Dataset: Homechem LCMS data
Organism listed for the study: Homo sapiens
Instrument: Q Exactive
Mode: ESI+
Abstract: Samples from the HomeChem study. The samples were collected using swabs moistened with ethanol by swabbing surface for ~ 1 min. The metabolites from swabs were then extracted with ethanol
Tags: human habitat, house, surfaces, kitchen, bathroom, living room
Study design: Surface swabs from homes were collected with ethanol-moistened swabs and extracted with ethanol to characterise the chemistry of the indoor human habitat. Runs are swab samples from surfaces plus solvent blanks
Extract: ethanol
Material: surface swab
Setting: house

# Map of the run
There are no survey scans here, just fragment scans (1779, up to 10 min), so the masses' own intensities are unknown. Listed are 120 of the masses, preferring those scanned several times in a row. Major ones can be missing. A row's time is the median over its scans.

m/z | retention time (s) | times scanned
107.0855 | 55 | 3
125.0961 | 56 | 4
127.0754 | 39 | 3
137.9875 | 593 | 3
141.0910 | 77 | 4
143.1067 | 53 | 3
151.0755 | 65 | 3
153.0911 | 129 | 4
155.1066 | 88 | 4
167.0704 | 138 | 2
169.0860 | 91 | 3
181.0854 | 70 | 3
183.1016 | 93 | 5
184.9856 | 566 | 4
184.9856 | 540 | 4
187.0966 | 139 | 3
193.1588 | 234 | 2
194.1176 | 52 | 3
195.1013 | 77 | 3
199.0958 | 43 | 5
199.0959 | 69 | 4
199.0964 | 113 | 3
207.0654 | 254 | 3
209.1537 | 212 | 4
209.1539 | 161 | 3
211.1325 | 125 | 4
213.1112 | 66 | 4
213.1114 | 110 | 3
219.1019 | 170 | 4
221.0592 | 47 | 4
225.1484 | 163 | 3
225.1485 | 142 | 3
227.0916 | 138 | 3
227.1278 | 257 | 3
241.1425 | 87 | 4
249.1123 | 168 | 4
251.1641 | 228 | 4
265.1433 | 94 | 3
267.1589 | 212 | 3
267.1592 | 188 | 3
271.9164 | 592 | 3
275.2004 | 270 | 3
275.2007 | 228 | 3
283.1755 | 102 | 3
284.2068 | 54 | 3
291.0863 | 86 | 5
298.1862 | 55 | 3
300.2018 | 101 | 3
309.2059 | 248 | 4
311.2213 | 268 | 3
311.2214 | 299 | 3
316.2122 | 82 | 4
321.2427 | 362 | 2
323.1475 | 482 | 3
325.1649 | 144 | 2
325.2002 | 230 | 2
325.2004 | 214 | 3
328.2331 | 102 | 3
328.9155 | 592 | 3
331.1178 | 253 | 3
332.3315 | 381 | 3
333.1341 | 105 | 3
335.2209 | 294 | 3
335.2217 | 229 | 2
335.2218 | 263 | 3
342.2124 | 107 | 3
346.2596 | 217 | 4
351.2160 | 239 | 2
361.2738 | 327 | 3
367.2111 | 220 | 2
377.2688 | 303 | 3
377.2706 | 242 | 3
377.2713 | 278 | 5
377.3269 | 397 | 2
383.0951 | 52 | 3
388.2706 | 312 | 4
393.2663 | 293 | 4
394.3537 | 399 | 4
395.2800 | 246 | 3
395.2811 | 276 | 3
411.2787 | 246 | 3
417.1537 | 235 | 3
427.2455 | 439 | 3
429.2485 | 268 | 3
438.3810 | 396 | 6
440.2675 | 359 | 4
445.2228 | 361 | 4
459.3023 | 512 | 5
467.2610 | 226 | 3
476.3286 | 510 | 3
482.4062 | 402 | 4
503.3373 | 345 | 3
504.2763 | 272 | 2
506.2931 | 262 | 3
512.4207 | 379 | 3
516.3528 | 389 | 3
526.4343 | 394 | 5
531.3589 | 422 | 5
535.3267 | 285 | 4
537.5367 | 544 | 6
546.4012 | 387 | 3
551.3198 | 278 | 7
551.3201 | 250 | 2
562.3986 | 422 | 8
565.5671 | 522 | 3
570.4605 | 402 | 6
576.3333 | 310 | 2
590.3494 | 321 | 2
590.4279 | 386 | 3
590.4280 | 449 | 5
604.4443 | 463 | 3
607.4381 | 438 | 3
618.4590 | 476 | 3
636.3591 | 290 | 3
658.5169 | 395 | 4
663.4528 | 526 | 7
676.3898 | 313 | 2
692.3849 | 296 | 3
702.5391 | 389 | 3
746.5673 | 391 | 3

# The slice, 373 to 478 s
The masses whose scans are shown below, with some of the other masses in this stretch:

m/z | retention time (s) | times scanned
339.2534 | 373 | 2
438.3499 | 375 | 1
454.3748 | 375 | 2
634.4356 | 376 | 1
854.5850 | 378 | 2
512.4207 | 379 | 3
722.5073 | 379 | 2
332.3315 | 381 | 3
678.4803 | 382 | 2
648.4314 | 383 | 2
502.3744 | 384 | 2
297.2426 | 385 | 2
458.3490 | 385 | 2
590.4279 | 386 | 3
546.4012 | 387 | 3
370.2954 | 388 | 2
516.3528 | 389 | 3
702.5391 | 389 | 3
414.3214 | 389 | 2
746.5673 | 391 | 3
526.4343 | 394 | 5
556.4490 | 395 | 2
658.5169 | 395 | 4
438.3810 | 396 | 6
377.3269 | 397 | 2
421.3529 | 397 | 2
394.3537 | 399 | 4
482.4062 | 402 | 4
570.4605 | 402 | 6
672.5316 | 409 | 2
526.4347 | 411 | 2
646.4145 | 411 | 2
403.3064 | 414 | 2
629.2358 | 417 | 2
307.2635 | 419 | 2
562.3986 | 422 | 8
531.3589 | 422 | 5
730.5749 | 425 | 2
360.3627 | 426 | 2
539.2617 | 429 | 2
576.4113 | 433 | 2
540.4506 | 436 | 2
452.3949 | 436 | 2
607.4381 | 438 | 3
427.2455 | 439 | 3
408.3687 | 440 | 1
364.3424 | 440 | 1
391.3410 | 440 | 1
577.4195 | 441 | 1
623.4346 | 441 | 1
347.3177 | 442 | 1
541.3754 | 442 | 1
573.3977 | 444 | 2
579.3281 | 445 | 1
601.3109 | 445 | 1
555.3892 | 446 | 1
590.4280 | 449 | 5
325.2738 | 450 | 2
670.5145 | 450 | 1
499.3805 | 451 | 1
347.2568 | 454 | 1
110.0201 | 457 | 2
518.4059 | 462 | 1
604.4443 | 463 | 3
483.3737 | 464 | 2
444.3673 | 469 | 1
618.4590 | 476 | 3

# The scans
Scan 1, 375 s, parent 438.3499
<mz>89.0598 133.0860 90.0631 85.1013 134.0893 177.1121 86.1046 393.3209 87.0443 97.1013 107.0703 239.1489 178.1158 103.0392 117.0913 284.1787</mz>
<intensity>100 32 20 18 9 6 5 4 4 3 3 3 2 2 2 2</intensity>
Tentative composition C23H49O7+. What was isolated is the M+1 isotope of that ion. (p = 0.64)

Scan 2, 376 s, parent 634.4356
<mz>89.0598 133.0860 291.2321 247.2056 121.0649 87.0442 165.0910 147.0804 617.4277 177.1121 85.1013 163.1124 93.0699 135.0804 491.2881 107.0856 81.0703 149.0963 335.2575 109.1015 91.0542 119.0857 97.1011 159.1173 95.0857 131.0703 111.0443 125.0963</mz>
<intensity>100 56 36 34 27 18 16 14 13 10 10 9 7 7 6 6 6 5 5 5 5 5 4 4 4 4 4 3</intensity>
Low-mass fragments fit 163.1124 C11H15O+, 149.0963 C10H13O+, 133.0860 C6H13O3+, 121.0649 C8H9O+, 107.0856 C8H11+, 93.0699 C7H9+, 89.0598 C4H9O2+, 87.0442 C4H7O2+, 85.1013 C6H13+, 81.0703 C6H9+. Candidate ion formulas, none certain: C33H64NO8S+, score 0.25.

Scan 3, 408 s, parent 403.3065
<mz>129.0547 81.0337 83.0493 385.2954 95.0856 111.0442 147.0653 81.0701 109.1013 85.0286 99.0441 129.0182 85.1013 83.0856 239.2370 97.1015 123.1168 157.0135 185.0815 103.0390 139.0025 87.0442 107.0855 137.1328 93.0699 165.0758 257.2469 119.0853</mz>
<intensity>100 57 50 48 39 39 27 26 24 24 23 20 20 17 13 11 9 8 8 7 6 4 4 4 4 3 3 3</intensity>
Likely formula C22H42O6 ([M+H]+, ion C22H43O6+). (p = 0.73).
Peak formulas, by exact mass: 81.0337 C5H5O+; 81.0701 C6H9+; 83.0493 C5H7O+; 83.0856 C6H11+; 85.0286 C4H5O2+; 85.1013 C6H13+; 87.0442 C4H7O2+; 95.0856 C7H11+; 97.1015 C7H13+; 99.0441 C5H7O2+; 103.0390 C4H7O3+; 109.1013 C8H13+; 111.0442 C6H7O2+; 123.1168 C9H15+; 129.0182 C5H5O4+; 129.0547 C6H9O3+; 147.0653 C6H11O4+; 185.0815 C9H13O4+; 239.2370 C16H31O+ (C6H12O5 lost); 385.2954 C22H41O5+ (H2O lost)
Possible structures (probability): 0.28 Span 40, CCCCCCCCCCCCCCCC(=O)OCC(O)C1OCC(O)C1O as [M+H]+; 0.18 CCCCCCCCCCCCCCCC(=O)OC(CO)C(O)C(O)C(O)CO as [M+H-H2O]+; 0.18 CCCCCCCCCCCCCCCC(=O)OC(C(O)CO)C(O)C(O)CO as [M+H-H2O]+; 0.10 2,3,4,5,6-pentahydroxyhexyl hexadecanoate, CCCCCCCCCCCCCCCC(=O)OCC(O)C(O)C(O)C(O)CO as [M+H-H2O]+; 0.26 none of these

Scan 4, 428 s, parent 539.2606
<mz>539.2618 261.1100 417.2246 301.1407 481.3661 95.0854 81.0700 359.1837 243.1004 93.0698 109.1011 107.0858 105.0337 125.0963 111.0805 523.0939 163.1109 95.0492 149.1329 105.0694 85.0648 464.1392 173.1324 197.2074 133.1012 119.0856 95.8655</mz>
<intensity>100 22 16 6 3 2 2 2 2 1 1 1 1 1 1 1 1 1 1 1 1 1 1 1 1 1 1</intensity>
Likely formula C29H40O8 ([M+Na]+, ion C29H40NaO8+). (p = 0.96).
Peak formulas, by exact mass: 81.0700 C6H9+; 85.0648 C5H9O+; 93.0698 C7H9+; 95.0492 C6H7O+; 95.0854 C7H11+; 105.0337 C7H5O+; 105.0694 C8H9+; 107.0858 C8H11+; 109.1011 C8H13+; 111.0805 C7H11O+; 149.1329 C11H17+; 163.1109 C11H15O+; 173.1324 C13H17+; 261.1100 C13H18NaO4+; 301.1407 C16H22NaO4+; 359.1837 C19H28NaO5+ (C10H12O3 lost); 417.2246 C22H34NaO6+ (C7H6O2 lost); 539.2618 precursor

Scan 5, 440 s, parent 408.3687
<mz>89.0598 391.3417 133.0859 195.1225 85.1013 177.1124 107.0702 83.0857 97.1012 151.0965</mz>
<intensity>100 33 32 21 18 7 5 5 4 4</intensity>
[M+NH4]+ of C22H46O5; a weak lead is 2-[2-[2-(2-tetradecoxyethoxy)ethoxy]ethoxy]ethanol, CCCCCCCCCCCCCCOCCOCCOCCOCCO or something close to it. (p = 0.69). Class: Organooxygen compounds.
Peak formulas, by exact mass: 83.0857 C6H11+; 85.1013 C6H13+; 97.1012 C7H13+; 107.0702 C4H11O3+; 151.0965 C6H15O4+; 195.1225 C8H19O5+; 391.3417 C22H47O5+ (NH3 lost)

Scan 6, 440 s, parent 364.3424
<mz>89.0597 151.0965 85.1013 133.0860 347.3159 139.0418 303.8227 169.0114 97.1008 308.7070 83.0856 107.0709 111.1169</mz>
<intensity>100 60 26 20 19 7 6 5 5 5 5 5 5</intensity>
[M+NH4]+ of C20H42O4; a weak lead is 2-[2-(2-tetradecoxyethoxy)ethoxy]ethanol, CCCCCCCCCCCCCCOCCOCCOCCO or something close to it. (p = 0.61). Class: Organooxygen compounds.
Peak formulas, by exact mass: 83.0856 C6H11+; 85.1013 C6H13+; 97.1008 C7H13+; 107.0709 C4H11O3+; 111.1169 C8H15+; 151.0965 C6H15O4+; 347.3159 C20H43O4+ (NH3 lost)

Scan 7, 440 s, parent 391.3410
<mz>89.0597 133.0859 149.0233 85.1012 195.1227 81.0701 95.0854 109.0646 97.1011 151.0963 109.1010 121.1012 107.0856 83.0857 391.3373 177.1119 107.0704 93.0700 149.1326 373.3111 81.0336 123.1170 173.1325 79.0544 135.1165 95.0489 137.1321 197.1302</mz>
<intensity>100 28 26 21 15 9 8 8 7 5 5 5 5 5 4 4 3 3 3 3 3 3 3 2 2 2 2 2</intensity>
Elutes with scan 5, and together they fit one molecule, C22H46O5, as [M+NH4]+ there and [M+H]+ here. [M+H]+ of C22H46O5; a weak lead is 2-[2-[2-(2-tetradecoxyethoxy)ethoxy]ethoxy]ethanol, CCCCCCCCCCCCCCOCCOCCOCCOCCO or something close to it. (p = 0.68). Class: Organooxygen compounds.
Peak formulas, by exact mass: 81.0701 C6H9+; 83.0857 C6H11+; 85.1012 C6H13+; 95.0854 C7H11+; 97.1011 C7H13+; 107.0856 C8H11+; 109.0646 C7H9O+; 109.1010 C8H13+; 151.0963 C6H15O4+; 195.1227 C8H19O5+ (C14H28 lost); 391.3373 precursor

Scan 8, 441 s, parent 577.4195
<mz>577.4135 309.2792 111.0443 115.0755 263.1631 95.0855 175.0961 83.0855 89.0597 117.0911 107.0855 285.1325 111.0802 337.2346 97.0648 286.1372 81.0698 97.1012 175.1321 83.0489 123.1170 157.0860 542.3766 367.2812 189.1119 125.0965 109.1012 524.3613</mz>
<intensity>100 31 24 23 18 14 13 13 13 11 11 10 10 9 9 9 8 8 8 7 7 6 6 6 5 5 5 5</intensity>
Low-mass fragments fit 157.0860 C8H13O3+, 123.1170 C9H15+, 117.0911 C6H13O2+, 115.0755 C6H11O2+, 111.0802 C7H11O+, 111.0443 C6H7O2+, 109.1012 C8H13+, 107.0855 C8H11+, 97.1012 C7H13+, 97.0648 C6H9O+, 95.0855 C7H11+, 89.0597 C4H9O2+, 83.0855 C6H11+, 81.0698 C6H9+. Candidate ion formulas, none certain: C33H57N2O6+, score 0.09.

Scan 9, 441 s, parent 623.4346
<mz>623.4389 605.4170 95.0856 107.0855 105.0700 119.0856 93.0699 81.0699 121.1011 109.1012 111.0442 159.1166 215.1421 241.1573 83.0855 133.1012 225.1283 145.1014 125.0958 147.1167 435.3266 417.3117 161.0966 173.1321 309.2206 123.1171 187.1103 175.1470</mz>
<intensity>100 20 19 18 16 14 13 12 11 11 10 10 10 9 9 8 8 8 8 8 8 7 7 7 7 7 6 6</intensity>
Low-mass fragments fit 173.1321 C13H17+, 159.1166 C12H15+, 147.1167 C11H15+, 145.1014 C11H13+, 133.1012 C10H13+, 123.1171 C9H15+, 119.0856 C9H11+, 111.0442 C6H7O2+, 109.1012 C8H13+, 107.0855 C8H11+, 105.0700 C8H9+, 95.0856 C7H11+, 93.0699 C7H9+, 83.0855 C6H11+, 81.0699 C6H9+.

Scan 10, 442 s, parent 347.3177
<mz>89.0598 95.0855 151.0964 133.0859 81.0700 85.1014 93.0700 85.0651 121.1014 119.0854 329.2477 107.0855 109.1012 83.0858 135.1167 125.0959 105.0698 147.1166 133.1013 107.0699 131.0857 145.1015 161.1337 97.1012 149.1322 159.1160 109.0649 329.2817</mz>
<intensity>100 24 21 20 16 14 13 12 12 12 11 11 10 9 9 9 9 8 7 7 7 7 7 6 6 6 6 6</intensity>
Likely formula C20H42O4 ([M+H]+, ion C20H43O4+). (p = 0.81). Class: Organooxygen compounds. A better scan would help confirm this.
Peak formulas, by exact mass: 81.0700 C6H9+; 83.0858 C6H11+; 85.0651 C5H9O+; 85.1014 C6H13+; 93.0700 C7H9+; 95.0855 C7H11+; 97.1012 C7H13+; 105.0698 C8H9+; 107.0699 C4H11O3+; 107.0855 C8H11+; 109.0649 C7H9O+; 109.1012 C8H13+; 119.0854 C9H11+; 133.1013 C10H13+; 135.1167 C10H15+; 147.1166 C11H15+; 149.1322 C11H17+; 151.0964 C6H15O4+ (C14H28 lost)
Possible structures for C20H42O4 [M+H]+ (probability): 0.13 2-[2-(2-tetradecoxyethoxy)ethoxy]ethanol, CCCCCCCCCCCCCCOCCOCCOCCO; 0.04 CCCCCCCCCCCCOCCOCC(C)OCC(C)O (in silico); 0.83 none of these

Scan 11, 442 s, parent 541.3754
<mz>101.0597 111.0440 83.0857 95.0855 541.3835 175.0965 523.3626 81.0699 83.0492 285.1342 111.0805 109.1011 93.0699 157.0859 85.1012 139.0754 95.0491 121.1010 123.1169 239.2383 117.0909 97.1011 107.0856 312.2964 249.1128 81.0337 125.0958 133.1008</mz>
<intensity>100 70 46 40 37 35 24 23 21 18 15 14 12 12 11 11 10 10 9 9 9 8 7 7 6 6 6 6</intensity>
Tentative composition C30H53O8+. This ion alone may not settle the call. (p = 0.58).
Peak formulas, by exact mass: 81.0337 C5H5O+; 81.0699 C6H9+; 83.0492 C5H7O+; 83.0857 C6H11+; 85.1012 C6H13+; 93.0699 C7H9+; 95.0491 C6H7O+; 95.0855 C7H11+; 97.1011 C7H13+; 101.0597 C5H9O2+; 107.0856 C8H11+; 109.1011 C8H13+; 111.0440 C6H7O2+; 111.0805 C7H11O+; 117.0909 C6H13O2+; 123.1169 C9H15+; 133.1008 C10H13+; 139.0754 C8H11O2+; 157.0859 C8H13O3+; 175.0965 C8H15O4+; 249.1128 C14H17O4+; 285.1342 C14H21O6+; 523.3626 C30H51O7+ (H2O lost)

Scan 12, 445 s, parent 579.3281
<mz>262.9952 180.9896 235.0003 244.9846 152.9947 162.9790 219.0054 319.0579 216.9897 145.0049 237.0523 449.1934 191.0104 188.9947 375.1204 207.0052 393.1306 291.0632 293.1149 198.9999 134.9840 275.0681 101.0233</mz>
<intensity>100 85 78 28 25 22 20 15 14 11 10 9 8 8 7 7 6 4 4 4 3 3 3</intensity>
Tentative composition C28H52O10P+. (p = 0.67).
Peak formulas, by exact mass: 145.0049 C5H6O3P+; 152.9947 C3H6O5P+; 162.9790 C4H4O5P+; 180.9896 C4H6O6P+; 188.9947 C6H6O5P+; 191.0104 C6H8O5P+; 198.9999 C4H8O7P+; 207.0052 C6H8O6P+; 216.9897 C7H6O6P+; 219.0054 C7H8O6P+; 235.0003 C7H8O7P+; 237.0523 C8H14O6P+; 244.9846 C8H6O7P+; 262.9952 C8H8O8P+; 291.0632 C11H16O7P+; 293.1149 C12H22O6P+; 393.1306 C16H26O9P+ (C12H26O lost); 449.1934 C20H34O9P+ (C8H18O lost)

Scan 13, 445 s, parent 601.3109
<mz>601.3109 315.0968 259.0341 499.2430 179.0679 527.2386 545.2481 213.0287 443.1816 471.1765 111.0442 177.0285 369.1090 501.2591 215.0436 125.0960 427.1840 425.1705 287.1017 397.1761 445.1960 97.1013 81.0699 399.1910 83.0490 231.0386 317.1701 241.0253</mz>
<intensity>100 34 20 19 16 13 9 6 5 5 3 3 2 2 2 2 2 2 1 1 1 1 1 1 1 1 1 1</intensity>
Likely formula C28H51O10P ([M+Na]+, ion C28H51NaO10P+). A better scan would help confirm this. (p = 0.79).
Peak formulas, by exact mass: 111.0442 C6H7O2+; 177.0285 C4H11NaO4P+; 179.0679 C8H12NaO3+; 213.0287 C7H11NaO4P+; 215.0436 C7H13NaO4P+; 259.0341 C8H13NaO6P+; 287.1017 C11H21NaO5P+; 315.0968 C12H21NaO6P+; 369.1090 C15H23NaO7P+; 397.1761 C18H31NaO6P+; 425.1705 C19H31NaO7P+ (C9H20O3 lost); 427.1840 C19H33NaO7P+ (C9H18O3 lost); 443.1816 C19H33NaO8P+ (C9H18O2 lost); 445.1960 C19H35NaO8P+ (C9H16O2 lost); 471.1765 C20H33NaO9P+ (C8H18O lost); 499.2430 C23H41NaO8P+ (C5H10O2 lost); 501.2591 C23H43NaO8P+ (C5H8O2 lost); 527.2386 C24H41NaO9P+ (C4H10O lost); 545.2481 C24H43NaO10P+ (C4H8 lost); 601.3109 precursor

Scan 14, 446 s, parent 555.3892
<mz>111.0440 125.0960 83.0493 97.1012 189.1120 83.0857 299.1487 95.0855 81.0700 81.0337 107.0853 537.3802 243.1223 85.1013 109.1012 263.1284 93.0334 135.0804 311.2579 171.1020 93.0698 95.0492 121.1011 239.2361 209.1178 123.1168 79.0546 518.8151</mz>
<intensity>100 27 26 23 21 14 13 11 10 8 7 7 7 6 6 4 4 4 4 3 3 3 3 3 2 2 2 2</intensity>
The ion is C31H55O8+. This ion alone may not settle the call. (p = 0.96).
Peak formulas, by exact mass: 81.0337 C5H5O+; 81.0700 C6H9+; 83.0493 C5H7O+; 83.0857 C6H11+; 85.1013 C6H13+; 93.0334 C6H5O+; 95.0855 C7H11+; 97.1012 C7H13+; 107.0853 C8H11+; 109.1012 C8H13+; 111.0440 C6H7O2+; 189.1120 C9H17O4+; 243.1223 C12H19O5+; 263.1284 C15H19O4+; 299.1487 C15H23O6+; 311.2579 C19H35O3+; 537.3802 C31H53O7+ (H2O lost)

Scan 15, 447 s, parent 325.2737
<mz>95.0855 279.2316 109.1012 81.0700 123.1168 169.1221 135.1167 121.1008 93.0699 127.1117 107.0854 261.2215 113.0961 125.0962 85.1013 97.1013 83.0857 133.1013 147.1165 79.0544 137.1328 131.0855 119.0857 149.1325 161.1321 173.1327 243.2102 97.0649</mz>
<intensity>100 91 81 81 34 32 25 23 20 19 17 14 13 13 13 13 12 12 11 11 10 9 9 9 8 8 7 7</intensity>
Likely formula C20H36O3 ([M+H]+, ion C20H37O3+). (p = 0.88).
Peak formulas, by exact mass: 79.0544 C6H7+; 81.0700 C6H9+; 83.0857 C6H11+; 85.1013 C6H13+; 93.0699 C7H9+; 95.0855 C7H11+; 97.0649 C6H9O+; 97.1013 C7H13+; 107.0854 C8H11+; 109.1012 C8H13+; 113.0961 C7H13O+; 119.0857 C9H11+; 123.1168 C9H15+; 127.1117 C8H15O+ (C12H22O2 lost); 131.0855 C10H11+; 133.1013 C10H13+; 135.1167 C10H15+ (C10H22O3 lost); 137.1328 C10H17+ (C10H20O3 lost); 147.1165 C11H15+; 149.1325 C11H17+ (C9H20O3 lost); 161.1321 C12H17+; 169.1221 C10H17O2+ (C10H20O lost); 173.1327 C13H17+; 243.2102 C18H27+; 261.2215 C18H29O+; 279.2316 C18H31O2+ (C2H6O lost)

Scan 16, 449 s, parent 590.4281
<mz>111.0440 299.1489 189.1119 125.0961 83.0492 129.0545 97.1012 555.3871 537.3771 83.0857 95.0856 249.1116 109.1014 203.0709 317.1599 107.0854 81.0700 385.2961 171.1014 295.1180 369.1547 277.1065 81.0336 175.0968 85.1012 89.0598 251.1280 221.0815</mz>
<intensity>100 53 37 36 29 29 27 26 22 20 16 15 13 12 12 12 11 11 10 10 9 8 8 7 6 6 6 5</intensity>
Likely formula C31H56O9 ([M+NH4]+, ion C31H60NO9+). (p = 0.81).
Peak formulas, by exact mass: 81.0336 C5H5O+; 81.0700 C6H9+; 83.0492 C5H7O+; 83.0857 C6H11+; 85.1012 C6H13+; 95.0856 C7H11+; 97.1012 C7H13+; 107.0854 C8H11+; 109.1014 C8H13+; 111.0440 C6H7O2+; 129.0545 C6H9O3+; 171.1014 C9H15O3+; 175.0968 C8H15O4+; 189.1119 C9H17O4+; 203.0709 C12H11O3+; 221.0815 C12H13O4+; 249.1116 C14H17O4+; 251.1280 C14H19O4+; 277.1065 C15H17O5+; 295.1180 C15H19O6+; 299.1489 C15H23O6+; 317.1599 C15H25O7+; 385.2961 C22H41O5+; 537.3771 C31H53O7+ (2 H2O + NH3 lost); 555.3871 C31H55O8+ (H2O + NH3 lost)

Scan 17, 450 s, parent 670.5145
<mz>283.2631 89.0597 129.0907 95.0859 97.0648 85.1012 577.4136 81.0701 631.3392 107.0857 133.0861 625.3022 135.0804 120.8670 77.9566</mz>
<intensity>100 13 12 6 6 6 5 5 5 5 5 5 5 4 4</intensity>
Likely formula C34H68O11 ([M+NH4]+, ion C34H72NO11+). (p = 0.95).
Peak formulas, by exact mass: 81.0701 C6H9+; 85.1012 C6H13+; 89.0597 C4H9O2+; 95.0859 C7H11+; 97.0648 C6H9O+; 107.0857 C8H11+; 129.0907 C7H13O2+; 133.0861 C6H13O3+; 283.2631 C18H35O2+
Possible structures for C34H68O11 [M+NH4]+ (probability): 0.51 CCCCCCCCCCCCCCCC(=O)OCCOCCOCCOCCOCCOCCOCCOCCOCCO; 0.49 none of these

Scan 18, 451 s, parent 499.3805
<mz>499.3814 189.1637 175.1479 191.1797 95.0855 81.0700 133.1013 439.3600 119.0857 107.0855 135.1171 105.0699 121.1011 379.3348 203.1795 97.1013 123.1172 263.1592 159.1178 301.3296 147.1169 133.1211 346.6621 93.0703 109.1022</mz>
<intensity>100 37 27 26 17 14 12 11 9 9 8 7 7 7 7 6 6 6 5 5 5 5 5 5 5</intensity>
Level 3: C32H50O4 | [M+H]+ | Ursolic acid 3-acetate or isomer | CC(=O)OC1CCC2(C)C(CCC3(C)C2CC=C2C4C(C)C(C)CCC4(C(=O)O)CCC23C)C1(C)C The spectrum does not separate it from Oleanolic acid 3-acetate (CC(=O)OC1CCC2(C)C(CCC3(C)C2CC=C2C4CC(C)(C)CCC4(C(=O)O)CCC23C)C1(C)C). Compound class: Lipids and lipid-like molecules > Prenol lipids.
Peak formulas, by exact mass: 81.0700 C6H9+; 93.0703 C7H9+; 95.0855 C7H11+; 97.1013 C7H13+; 105.0699 C8H9+; 107.0855 C8H11+; 109.1022 C8H13+; 119.0857 C9H11+; 123.1172 C9H15+; 133.1013 C10H13+; 135.1171 C10H15+; 147.1169 C11H15+; 159.1178 C12H15+; 175.1479 C13H19+; 189.1637 C14H21+; 191.1797 C14H23+; 203.1795 C15H23+; 499.3814 precursor

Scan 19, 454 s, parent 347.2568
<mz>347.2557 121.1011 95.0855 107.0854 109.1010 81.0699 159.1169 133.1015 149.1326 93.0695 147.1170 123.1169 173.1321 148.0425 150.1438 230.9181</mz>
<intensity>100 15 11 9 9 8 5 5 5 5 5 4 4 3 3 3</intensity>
Comes out with scan 15, and together they fit one molecule, C20H36O3, as [M+H]+ there and [M+Na]+ here. From this scan alone: Low-mass fragments fit 173.1321 C13H17+, 159.1169 C12H15+, 149.1326 C11H17+, 147.1170 C11H15+, 133.1015 C10H13+, 123.1169 C9H15+, 109.1010 C8H13+, 107.0854 C8H11+, 95.0855 C7H11+, 93.0695 C7H9+, 81.0699 C6H9+. Candidate ion formulas, none certain: C22H35O3+, score 0.48.

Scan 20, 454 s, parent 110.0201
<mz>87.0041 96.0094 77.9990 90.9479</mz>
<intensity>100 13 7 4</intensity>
Likely inorganic or metal-containing ion. (p = 0.92)

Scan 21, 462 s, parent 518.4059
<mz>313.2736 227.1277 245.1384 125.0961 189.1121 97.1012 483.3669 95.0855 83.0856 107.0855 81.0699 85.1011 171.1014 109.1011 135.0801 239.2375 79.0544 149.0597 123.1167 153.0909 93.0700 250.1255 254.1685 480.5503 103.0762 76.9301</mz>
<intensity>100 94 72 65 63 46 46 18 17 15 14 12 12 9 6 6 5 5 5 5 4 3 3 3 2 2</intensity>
Tentative composition C28H56NO7+.
Peak formulas, by exact mass: 79.0544 C6H7+; 81.0699 C6H9+; 83.0856 C6H11+; 85.1011 C6H13+; 95.0855 C7H11+; 97.1012 C7H13+; 107.0855 C8H11+; 109.1011 C8H13+; 123.1167 C9H15+; 149.0597 C9H9O2+; 153.0909 C9H13O2+; 171.1014 C9H15O3+; 189.1121 C9H17O4+; 227.1277 C12H19O4+; 239.2375 C16H31O+; 245.1384 C12H21O5+; 313.2736 C19H37O3+; 483.3669 C28H51O6+ (H2O + NH3 lost)

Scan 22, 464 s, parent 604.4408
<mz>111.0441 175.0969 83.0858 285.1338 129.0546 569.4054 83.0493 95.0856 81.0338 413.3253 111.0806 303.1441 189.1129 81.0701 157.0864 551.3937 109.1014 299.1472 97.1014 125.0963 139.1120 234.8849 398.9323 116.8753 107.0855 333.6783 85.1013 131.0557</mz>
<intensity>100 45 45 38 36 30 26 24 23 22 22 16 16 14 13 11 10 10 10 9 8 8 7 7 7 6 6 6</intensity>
Likely formula C32H58O9 ([M+NH4]+, ion C32H62NO9+). (p = 0.97).
Peak formulas, by exact mass: 81.0338 C5H5O+; 81.0701 C6H9+; 83.0493 C5H7O+; 83.0858 C6H11+; 85.1013 C6H13+; 95.0856 C7H11+; 97.1014 C7H13+; 107.0855 C8H11+; 109.1014 C8H13+; 111.0441 C6H7O2+; 111.0806 C7H11O+; 129.0546 C6H9O3+; 139.1120 C9H15O+; 157.0864 C8H13O3+; 175.0969 C8H15O4+; 189.1129 C9H17O4+; 285.1338 C14H21O6+; 303.1441 C14H23O7+; 413.3253 C24H45O5+ (C8H17NO4 lost); 551.3937 C32H55O7+ (2 H2O + NH3 lost); 569.4054 C32H57O8+ (H2O + NH3 lost)

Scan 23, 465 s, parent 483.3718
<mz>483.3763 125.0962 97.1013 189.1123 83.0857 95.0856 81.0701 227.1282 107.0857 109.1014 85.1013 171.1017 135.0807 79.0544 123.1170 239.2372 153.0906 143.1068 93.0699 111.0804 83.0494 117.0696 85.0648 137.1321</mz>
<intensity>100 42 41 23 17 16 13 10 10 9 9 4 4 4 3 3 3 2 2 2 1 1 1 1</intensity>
Low-mass fragments fit 171.1017 C9H15O3+, 143.1068 C8H15O2+, 123.1170 C9H15+, 109.1014 C8H13+, 107.0857 C8H11+, 97.1013 C7H13+, 95.0856 C7H11+, 93.0699 C7H9+, 85.1013 C6H13+, 83.0857 C6H11+, 81.0701 C6H9+, 79.0544 C6H7+.

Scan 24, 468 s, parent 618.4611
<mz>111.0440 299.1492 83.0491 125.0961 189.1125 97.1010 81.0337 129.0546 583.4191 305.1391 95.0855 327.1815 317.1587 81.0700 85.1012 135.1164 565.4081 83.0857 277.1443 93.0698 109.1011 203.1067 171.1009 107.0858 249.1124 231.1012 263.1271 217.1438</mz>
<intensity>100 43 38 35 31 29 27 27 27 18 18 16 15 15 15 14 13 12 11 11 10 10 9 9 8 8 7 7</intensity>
Likely formula C33H60O9 ([M+NH4]+, ion C33H64NO9+). (p = 0.95).
Peak formulas, by exact mass: 81.0337 C5H5O+; 81.0700 C6H9+; 83.0491 C5H7O+; 83.0857 C6H11+; 85.1012 C6H13+; 93.0698 C7H9+; 95.0855 C7H11+; 97.1010 C7H13+; 107.0858 C8H11+; 109.1011 C8H13+; 111.0440 C6H7O2+; 129.0546 C6H9O3+; 135.1164 C10H15+; 171.1009 C9H15O3+; 189.1125 C9H17O4+; 203.1067 C13H15O2+; 217.1438 C11H21O4+; 231.1012 C14H15O3+; 249.1124 C14H17O4+; 263.1271 C15H19O4+; 277.1443 C16H21O4+; 299.1492 C15H23O6+; 305.1391 C17H21O5+; 317.1587 C15H25O7+; 327.1815 C17H27O6+; 565.4081 C33H57O7+ (2 H2O + NH3 lost); 583.4191 C33H59O8+ (H2O + NH3 lost)

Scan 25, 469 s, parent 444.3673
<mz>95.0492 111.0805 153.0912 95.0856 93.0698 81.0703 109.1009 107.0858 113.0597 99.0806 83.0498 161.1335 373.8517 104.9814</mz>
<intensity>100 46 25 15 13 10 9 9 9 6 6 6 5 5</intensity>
Tentative composition C23H51NNaO5+. This ion alone may not settle the call. (p = 0.65).
Peak formulas, by exact mass: 81.0703 C6H9+; 83.0498 C5H7O+; 93.0698 C7H9+; 95.0492 C6H7O+; 95.0856 C7H11+; 99.0806 C6H11O+; 107.0858 C8H11+; 109.1009 C8H13+; 111.0805 C7H11O+; 113.0597 C6H9O2+; 153.0912 C9H13O2+; 161.1335 C12H17+

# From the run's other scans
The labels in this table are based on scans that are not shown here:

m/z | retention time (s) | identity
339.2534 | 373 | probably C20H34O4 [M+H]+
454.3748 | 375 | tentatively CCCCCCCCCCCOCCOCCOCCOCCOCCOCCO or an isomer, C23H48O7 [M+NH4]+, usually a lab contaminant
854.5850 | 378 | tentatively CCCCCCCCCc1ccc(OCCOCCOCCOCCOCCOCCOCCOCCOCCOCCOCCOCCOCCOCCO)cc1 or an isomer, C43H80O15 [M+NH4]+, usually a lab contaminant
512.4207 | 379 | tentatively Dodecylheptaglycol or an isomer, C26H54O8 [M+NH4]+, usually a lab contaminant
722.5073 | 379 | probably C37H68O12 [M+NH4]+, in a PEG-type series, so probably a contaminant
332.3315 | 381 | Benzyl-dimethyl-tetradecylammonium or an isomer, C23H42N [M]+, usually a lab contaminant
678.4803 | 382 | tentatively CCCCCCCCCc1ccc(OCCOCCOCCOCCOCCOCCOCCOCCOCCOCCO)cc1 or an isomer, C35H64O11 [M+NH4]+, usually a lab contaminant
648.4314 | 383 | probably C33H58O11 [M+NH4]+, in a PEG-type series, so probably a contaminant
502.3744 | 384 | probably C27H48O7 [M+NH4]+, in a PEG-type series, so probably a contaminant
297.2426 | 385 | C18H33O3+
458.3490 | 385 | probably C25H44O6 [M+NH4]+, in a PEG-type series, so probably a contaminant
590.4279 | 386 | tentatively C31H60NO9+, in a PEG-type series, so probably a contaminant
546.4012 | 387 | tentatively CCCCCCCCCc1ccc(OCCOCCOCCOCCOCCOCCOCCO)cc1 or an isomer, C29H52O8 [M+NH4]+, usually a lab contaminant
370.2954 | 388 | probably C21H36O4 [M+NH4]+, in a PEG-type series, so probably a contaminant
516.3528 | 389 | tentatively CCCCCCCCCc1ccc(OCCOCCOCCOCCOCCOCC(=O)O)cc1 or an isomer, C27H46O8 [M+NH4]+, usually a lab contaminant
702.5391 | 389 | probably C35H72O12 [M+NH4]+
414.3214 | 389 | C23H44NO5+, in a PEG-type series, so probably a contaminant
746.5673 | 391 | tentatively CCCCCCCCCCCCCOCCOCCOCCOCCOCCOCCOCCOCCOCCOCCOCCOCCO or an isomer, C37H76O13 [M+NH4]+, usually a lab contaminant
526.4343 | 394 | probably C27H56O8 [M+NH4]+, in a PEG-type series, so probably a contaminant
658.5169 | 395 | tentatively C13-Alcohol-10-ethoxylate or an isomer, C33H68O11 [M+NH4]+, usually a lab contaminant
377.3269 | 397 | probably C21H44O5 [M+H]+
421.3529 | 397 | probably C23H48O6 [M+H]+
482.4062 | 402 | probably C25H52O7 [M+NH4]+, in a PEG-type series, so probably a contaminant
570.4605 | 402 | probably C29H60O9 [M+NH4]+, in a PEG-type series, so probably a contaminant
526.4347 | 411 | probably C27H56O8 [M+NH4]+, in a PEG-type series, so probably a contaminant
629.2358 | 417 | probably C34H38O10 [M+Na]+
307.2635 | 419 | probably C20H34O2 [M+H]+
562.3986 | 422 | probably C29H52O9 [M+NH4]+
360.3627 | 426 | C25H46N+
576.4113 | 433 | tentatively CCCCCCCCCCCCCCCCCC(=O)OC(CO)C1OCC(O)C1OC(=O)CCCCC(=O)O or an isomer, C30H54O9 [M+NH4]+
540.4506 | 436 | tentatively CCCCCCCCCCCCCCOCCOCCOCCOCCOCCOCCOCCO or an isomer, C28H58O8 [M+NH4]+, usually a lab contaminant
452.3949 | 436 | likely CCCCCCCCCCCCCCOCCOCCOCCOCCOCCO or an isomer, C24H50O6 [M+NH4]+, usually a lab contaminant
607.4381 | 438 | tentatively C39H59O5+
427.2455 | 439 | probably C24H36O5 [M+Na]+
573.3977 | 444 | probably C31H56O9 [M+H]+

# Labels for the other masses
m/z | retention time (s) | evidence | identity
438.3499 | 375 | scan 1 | perhaps an isotope peak of C23H49O7+
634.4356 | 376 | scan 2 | unknown
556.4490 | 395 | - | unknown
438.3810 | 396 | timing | probably [M+NH4]+ of the molecule that gives 421.3529 (C23H48O6)
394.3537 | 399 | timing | probably [M+NH4]+ of the molecule that gives 377.3269 (C21H44O5)
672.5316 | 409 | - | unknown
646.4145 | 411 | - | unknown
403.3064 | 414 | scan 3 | probably C22H42O6 [M+H]+
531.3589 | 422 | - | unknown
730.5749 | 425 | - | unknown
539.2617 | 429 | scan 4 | probably C29H40O8 [M+Na]+
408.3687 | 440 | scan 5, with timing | probably [M+NH4]+ of the molecule that gives 391.3410 (C22H46O5), usually a lab contaminant
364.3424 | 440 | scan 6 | tentatively 2-[2-(2-tetradecoxyethoxy)ethoxy]ethanol or an isomer, C20H42O4 [M+NH4]+, usually a lab contaminant
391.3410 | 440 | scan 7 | tentatively 2-[2-[2-(2-tetradecoxyethoxy)ethoxy]ethoxy]ethanol or an isomer, C22H46O5 [M+H]+, usually a lab contaminant
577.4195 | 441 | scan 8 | unknown
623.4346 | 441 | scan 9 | unknown
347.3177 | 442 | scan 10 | probably C20H42O4 [M+H]+
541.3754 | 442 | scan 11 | tentatively C30H53O8+
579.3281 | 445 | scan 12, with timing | probably [M+H]+ of the molecule that gives 601.3109 (C28H51O10P)
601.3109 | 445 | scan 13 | probably C28H51O10P [M+Na]+
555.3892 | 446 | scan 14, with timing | probably [M+H-H2O]+ of the molecule that gives 590.4280 (C31H56O9)
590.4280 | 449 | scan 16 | probably C31H56O9 [M+NH4]+
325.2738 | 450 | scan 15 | probably C20H36O3 [M+H]+
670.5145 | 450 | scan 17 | probably C34H68O11 [M+NH4]+
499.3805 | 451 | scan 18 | tentatively Ursolic acid 3-acetate or an isomer, C32H50O4 [M+H]+
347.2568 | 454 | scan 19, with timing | probably [M+Na]+ of the molecule that gives 325.2738 (C20H36O3)
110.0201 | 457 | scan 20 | probably an inorganic or metal-containing ion
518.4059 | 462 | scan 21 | tentatively C28H56NO7+
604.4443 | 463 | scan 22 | probably C32H58O9 [M+NH4]+
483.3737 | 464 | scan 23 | unknown
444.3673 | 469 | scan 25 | tentatively C23H51NNaO5+
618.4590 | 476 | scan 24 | probably C33H60O9 [M+NH4]+

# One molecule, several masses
- At 397 s, 2 masses probably come from one molecule, C21H44O5: 377.3269 [M+H]+ and 394.3537 [M+NH4]+.
- At 397 s, 2 masses probably come from one molecule, C23H48O6: 421.3529 [M+H]+ and 438.3810 [M+NH4]+.
- At 440 s, 2 masses probably come from one molecule, tentatively 2-[2-[2-(2-tetradecoxyethoxy)ethoxy]ethoxy]ethanol or an isomer (C22H46O5), usually a lab contaminant: 391.3410 [M+H]+ and 408.3687 [M+NH4]+.
- At 445 s, 2 masses probably come from one molecule, C28H51O10P: 601.3109 [M+Na]+ and 579.3281 [M+H]+.
- At 449 s, 2 masses probably come from one molecule, C31H56O9: 590.4280 [M+NH4]+ and 555.3892 [M+H-H2O]+.
- At 450 s, 2 masses probably come from one molecule, C20H36O3: 325.2738 [M+H]+ and 347.2568 [M+Na]+.